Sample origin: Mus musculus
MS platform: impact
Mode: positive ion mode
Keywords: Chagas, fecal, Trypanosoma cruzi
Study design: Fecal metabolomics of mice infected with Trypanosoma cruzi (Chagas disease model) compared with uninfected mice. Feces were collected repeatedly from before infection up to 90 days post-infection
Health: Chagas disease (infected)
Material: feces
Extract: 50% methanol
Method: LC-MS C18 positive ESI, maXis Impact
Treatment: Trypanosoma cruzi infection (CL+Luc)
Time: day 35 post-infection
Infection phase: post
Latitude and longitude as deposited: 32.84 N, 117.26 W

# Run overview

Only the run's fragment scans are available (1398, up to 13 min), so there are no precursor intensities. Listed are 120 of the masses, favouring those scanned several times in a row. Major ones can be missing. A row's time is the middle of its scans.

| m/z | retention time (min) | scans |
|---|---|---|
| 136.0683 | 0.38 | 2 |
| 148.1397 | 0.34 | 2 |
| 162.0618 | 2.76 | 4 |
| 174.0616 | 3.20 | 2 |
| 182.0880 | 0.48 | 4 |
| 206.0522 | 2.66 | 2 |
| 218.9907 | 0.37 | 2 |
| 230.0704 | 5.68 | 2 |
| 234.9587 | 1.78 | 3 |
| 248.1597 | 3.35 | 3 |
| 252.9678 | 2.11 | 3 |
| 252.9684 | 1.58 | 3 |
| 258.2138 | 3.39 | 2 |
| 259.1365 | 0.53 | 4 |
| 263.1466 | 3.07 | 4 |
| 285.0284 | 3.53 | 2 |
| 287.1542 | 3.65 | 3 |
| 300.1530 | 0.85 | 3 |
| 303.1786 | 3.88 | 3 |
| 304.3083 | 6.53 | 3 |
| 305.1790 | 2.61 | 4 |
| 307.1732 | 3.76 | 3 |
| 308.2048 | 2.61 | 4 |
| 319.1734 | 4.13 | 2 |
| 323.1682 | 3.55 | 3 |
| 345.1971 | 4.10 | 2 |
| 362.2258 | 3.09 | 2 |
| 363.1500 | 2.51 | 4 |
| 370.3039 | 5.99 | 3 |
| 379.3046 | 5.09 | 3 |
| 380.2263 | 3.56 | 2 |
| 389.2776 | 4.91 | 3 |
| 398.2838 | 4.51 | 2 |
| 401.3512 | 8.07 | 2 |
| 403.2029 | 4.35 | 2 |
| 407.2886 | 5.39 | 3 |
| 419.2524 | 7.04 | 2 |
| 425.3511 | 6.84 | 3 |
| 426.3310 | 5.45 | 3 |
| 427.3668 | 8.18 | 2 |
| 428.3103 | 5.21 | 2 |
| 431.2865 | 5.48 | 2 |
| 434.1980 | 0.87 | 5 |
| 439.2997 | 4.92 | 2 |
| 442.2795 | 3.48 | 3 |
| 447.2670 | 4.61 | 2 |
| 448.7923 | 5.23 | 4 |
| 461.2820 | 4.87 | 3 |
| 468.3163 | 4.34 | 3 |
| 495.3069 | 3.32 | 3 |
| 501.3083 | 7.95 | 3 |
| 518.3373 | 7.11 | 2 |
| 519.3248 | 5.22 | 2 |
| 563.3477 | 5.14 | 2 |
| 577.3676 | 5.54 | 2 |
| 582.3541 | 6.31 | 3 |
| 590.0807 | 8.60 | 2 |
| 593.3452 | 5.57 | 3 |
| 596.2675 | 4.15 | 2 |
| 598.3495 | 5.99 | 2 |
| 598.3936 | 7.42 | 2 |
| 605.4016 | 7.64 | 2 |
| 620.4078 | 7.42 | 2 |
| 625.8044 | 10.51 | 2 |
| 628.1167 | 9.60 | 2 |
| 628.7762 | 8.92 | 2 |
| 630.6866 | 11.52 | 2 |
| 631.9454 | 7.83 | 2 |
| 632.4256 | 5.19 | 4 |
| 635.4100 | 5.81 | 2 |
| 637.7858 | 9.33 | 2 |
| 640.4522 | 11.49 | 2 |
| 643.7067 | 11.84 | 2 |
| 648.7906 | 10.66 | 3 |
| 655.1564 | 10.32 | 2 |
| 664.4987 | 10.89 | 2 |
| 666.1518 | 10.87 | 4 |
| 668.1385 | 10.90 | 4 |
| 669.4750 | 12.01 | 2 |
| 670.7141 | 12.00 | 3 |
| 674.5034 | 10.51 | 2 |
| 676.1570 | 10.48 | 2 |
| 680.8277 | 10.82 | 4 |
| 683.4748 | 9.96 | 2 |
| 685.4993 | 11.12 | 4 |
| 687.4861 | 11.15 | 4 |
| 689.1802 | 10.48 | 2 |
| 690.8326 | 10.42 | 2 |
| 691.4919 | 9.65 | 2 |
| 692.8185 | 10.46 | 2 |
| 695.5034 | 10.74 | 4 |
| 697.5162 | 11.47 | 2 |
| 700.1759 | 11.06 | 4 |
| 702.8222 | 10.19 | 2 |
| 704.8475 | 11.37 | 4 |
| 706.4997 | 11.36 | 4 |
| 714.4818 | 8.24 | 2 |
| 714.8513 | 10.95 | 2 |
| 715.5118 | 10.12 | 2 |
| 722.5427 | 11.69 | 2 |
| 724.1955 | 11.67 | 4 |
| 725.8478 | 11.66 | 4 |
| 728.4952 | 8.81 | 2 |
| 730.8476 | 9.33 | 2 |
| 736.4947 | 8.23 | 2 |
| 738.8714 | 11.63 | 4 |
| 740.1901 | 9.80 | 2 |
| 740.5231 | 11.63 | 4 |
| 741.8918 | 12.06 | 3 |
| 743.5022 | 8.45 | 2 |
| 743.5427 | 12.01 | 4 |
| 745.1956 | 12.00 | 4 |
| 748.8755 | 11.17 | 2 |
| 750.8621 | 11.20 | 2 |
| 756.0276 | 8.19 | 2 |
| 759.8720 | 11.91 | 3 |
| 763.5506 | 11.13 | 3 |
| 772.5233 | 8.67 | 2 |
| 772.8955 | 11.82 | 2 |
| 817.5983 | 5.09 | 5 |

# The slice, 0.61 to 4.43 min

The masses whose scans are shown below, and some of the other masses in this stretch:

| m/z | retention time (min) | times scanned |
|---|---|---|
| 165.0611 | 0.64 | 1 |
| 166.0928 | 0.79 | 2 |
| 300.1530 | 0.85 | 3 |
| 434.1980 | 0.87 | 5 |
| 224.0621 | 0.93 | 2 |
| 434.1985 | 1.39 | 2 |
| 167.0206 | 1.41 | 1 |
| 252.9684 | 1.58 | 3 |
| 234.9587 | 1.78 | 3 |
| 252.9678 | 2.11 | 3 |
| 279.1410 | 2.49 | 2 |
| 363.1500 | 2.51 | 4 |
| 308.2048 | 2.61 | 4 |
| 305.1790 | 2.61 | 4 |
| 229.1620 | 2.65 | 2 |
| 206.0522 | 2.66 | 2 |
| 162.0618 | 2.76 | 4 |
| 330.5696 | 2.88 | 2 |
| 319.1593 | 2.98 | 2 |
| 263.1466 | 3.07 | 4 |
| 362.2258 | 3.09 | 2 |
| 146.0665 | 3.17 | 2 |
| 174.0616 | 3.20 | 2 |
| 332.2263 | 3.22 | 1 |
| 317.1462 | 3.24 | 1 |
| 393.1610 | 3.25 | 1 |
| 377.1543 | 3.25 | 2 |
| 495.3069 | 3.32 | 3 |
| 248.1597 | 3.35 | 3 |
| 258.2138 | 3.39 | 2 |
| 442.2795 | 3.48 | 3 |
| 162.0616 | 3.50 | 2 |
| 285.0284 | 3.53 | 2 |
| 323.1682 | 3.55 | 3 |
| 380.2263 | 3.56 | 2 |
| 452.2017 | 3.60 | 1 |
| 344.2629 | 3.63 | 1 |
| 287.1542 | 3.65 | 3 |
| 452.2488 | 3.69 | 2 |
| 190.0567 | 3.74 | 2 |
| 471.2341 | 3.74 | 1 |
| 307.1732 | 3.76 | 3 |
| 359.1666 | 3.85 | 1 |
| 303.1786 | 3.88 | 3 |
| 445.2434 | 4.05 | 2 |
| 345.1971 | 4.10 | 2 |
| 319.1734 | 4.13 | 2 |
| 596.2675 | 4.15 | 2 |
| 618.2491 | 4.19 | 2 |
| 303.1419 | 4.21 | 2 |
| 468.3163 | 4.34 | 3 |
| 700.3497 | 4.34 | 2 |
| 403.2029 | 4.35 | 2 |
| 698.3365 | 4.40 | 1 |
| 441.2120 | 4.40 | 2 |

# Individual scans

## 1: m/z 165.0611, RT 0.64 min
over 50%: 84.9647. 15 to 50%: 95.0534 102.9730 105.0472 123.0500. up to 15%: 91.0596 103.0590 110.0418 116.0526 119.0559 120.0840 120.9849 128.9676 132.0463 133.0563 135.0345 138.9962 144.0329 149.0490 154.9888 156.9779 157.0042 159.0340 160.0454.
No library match. No confident formula. Mass differences fit C2H2O to 123.0500, C2H2O3 to 91.0596.

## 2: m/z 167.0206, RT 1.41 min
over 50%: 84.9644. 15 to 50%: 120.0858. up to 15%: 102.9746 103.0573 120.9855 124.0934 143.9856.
Likely inorganic or metal-containing ion.

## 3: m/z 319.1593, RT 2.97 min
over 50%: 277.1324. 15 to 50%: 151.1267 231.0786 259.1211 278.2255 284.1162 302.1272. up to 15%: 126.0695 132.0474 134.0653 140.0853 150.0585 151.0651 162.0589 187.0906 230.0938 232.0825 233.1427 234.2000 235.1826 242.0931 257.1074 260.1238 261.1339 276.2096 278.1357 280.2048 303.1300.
Likely metal adduct ion.

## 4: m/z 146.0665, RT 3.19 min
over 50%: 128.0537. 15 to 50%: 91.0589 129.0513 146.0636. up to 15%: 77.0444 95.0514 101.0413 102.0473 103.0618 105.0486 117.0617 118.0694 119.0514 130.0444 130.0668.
C6H12NOS+; most likely C6H11NOS as [M+H]+. No structure assigned.
Peaks:
146.0636: C6H12NOS+ precursor
128.0537: C6H10NS+
118.0694: C5H12NS+
91.0589: C4H11S+

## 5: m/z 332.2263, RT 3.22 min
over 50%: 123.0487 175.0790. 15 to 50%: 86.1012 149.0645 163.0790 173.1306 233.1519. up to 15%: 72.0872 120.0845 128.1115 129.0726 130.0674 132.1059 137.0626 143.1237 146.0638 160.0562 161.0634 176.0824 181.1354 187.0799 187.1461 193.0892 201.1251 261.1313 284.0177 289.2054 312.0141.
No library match. Formula candidates: C17H34NO3S+ 0.48.

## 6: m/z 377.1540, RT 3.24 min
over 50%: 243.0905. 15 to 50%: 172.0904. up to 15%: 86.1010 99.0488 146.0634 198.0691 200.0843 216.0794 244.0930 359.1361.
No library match. Formula candidates: C19H25N2O4S+ 0.34.

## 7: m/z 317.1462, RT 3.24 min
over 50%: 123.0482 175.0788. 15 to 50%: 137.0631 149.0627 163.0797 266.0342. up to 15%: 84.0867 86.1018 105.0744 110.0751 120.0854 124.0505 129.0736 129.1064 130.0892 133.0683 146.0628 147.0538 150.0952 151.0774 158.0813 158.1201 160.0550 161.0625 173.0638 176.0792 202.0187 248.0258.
Best ion formula, uncertain: C15H22N2NaO4+. This ion alone may not settle the call. Much of the strong signal is not assigned to this ion.

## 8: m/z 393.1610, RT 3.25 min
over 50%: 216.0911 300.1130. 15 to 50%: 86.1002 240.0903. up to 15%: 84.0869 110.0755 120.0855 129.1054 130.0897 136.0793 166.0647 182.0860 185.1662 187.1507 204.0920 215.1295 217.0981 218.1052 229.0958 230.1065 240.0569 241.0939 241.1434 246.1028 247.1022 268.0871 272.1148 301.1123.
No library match. Formula candidates: C18H25N4O4S+ 0.10.

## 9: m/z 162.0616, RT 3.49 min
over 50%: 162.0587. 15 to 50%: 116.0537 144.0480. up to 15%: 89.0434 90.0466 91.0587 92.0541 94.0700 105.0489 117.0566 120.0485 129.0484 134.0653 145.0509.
C6H12NO2S+; most likely C6H11NO2S as [M+H]+. No structure assigned.
Peaks:
162.0587: C6H12NO2S+ precursor
144.0480: C6H10NOS+
134.0653: C5H12NOS+
120.0485: C4H10NOS+
116.0537: C5H10NS+
92.0541: C3H10NS+
89.0434: C4H9S+

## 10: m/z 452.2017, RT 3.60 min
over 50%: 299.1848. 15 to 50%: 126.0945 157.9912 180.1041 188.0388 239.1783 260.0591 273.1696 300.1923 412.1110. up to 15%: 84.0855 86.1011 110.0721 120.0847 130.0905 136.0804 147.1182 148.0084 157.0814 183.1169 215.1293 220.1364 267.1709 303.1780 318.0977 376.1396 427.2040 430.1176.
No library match. Formula candidates: C25H30N3O3S+ 0.23.

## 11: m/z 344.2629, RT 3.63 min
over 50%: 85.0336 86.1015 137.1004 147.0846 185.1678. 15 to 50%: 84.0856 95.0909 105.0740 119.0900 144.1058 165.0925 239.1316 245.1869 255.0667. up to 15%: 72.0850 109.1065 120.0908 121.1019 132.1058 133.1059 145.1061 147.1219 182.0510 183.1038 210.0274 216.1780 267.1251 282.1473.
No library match. No confident formula.

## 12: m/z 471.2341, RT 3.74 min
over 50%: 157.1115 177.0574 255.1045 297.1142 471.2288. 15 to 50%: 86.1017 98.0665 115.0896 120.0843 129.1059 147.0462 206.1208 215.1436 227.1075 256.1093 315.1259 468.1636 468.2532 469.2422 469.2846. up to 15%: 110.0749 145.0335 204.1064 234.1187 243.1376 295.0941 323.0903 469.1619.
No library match. No confident formula.

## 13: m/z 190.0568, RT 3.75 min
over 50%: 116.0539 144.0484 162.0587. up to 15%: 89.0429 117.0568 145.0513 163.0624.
C7H12NO3S+; most likely C7H11NO3S as [M+H]+. No structure assigned. Class: Carboxylic acids and derivatives.
Peaks:
162.0587: C6H12NO2S+
144.0484: C6H10NOS+
116.0539: C5H10NS+
89.0429: C4H9S+

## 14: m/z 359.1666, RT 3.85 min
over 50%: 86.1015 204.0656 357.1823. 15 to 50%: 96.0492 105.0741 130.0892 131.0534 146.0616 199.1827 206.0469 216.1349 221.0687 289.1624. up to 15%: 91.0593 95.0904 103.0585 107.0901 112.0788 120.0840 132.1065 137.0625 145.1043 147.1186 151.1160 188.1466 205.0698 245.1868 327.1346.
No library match. No confident formula.

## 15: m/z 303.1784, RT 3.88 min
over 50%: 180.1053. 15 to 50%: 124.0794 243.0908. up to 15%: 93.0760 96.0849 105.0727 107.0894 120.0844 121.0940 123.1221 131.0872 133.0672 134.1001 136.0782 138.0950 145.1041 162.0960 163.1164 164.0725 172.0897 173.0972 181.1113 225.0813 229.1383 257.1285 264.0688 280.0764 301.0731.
Best ion formula, uncertain: C11H23N6O4+. The call may need more than this one scan. Much of the strong signal is not assigned to this ion.

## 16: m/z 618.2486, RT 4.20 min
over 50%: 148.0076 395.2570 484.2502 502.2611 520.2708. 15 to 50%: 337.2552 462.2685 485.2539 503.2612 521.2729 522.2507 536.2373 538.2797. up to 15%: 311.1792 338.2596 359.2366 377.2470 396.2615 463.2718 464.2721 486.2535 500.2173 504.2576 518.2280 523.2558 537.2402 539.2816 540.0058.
Best ion formula, uncertain: C26H46NNaO10PS+.
Structure candidates for C26H46NO10PS [M+Na]+, most likely first:
CC(CCC(=O)NCCS(=O)(=O)O)C1CCC2C3C(O)CC4CC(OP(=O)(O)O)CCC4(C)C3CC(O)C12C (15%)
other (85%)
Peaks:
148.0076: C4H6NO3S+

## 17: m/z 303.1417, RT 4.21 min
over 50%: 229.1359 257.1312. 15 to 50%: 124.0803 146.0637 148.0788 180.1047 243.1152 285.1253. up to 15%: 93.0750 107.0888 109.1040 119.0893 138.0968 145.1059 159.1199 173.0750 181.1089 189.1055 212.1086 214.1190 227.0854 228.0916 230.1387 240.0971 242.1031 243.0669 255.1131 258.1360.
Best ion formula, uncertain: C13H23N2O4S+. This scan alone may not settle the call.
Peaks:
257.1312: C12H21N2O2S+
227.0854: C10H15N2O2S+
189.1055: C8H17N2OS+
173.0750: C7H13N2OS+
159.1199: C9H19S+
148.0788: C6H14NOS+
146.0637: C6H12NOS+
145.1059: C8H17S+
119.0893: C6H15S+

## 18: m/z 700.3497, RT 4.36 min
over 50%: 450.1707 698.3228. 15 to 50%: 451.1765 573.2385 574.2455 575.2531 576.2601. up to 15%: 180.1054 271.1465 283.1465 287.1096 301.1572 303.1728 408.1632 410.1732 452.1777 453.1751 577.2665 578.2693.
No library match. No confident formula.

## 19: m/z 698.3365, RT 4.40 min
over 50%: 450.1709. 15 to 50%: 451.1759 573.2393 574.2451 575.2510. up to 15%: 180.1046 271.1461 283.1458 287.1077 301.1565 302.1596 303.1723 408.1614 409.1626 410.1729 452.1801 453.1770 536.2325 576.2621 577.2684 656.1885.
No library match. Formula candidates: C34H53NO12P+ 0.09.

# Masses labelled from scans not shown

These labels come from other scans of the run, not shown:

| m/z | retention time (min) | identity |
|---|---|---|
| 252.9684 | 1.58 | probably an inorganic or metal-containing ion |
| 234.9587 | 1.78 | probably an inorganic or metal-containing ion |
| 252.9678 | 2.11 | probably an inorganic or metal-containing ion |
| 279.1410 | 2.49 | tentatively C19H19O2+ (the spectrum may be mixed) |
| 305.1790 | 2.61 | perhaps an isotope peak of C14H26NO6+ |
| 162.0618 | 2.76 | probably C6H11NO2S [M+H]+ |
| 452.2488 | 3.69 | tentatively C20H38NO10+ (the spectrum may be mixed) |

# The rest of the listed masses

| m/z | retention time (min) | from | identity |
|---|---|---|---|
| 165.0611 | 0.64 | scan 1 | unknown |
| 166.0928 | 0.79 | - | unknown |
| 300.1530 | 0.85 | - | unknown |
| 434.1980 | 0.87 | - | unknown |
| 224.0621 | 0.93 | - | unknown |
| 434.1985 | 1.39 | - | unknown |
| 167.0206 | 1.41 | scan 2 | probably an inorganic or metal-containing ion |
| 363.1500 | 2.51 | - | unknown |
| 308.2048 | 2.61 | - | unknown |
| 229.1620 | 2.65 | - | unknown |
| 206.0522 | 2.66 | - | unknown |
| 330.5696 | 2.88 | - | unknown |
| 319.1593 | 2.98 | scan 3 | probably a metal adduct ion |
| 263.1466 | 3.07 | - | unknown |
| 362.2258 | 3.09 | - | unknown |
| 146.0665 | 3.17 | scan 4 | probably C6H11NOS [M+H]+ |
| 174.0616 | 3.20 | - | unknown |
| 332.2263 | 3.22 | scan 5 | unknown |
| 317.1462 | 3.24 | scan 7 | tentatively C15H22N2NaO4+ (the spectrum may be mixed) |
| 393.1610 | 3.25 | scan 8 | unknown |
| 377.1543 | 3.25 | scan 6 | unknown |
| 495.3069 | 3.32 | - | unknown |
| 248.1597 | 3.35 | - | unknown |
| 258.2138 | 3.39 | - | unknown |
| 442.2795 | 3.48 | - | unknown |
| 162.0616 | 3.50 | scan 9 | probably C6H11NO2S [M+H]+ |
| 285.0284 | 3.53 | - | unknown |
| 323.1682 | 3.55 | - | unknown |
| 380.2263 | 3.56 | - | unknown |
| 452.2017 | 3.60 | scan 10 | unknown |
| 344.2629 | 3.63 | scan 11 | unknown |
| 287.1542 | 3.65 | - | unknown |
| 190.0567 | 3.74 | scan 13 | probably C7H11NO3S [M+H]+ |
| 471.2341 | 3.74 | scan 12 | unknown |
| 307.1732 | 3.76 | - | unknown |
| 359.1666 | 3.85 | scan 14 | unknown |
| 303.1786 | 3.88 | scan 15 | tentatively C11H23N6O4+ (the spectrum may be mixed) |
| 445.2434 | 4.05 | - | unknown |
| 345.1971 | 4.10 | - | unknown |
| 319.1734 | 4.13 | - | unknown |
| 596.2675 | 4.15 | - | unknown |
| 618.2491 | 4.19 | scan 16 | tentatively C26H46NNaO10PS+ |
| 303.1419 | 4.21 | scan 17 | tentatively C13H23N2O4S+ |
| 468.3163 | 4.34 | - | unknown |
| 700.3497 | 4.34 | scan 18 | unknown |
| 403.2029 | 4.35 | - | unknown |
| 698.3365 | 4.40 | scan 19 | unknown |
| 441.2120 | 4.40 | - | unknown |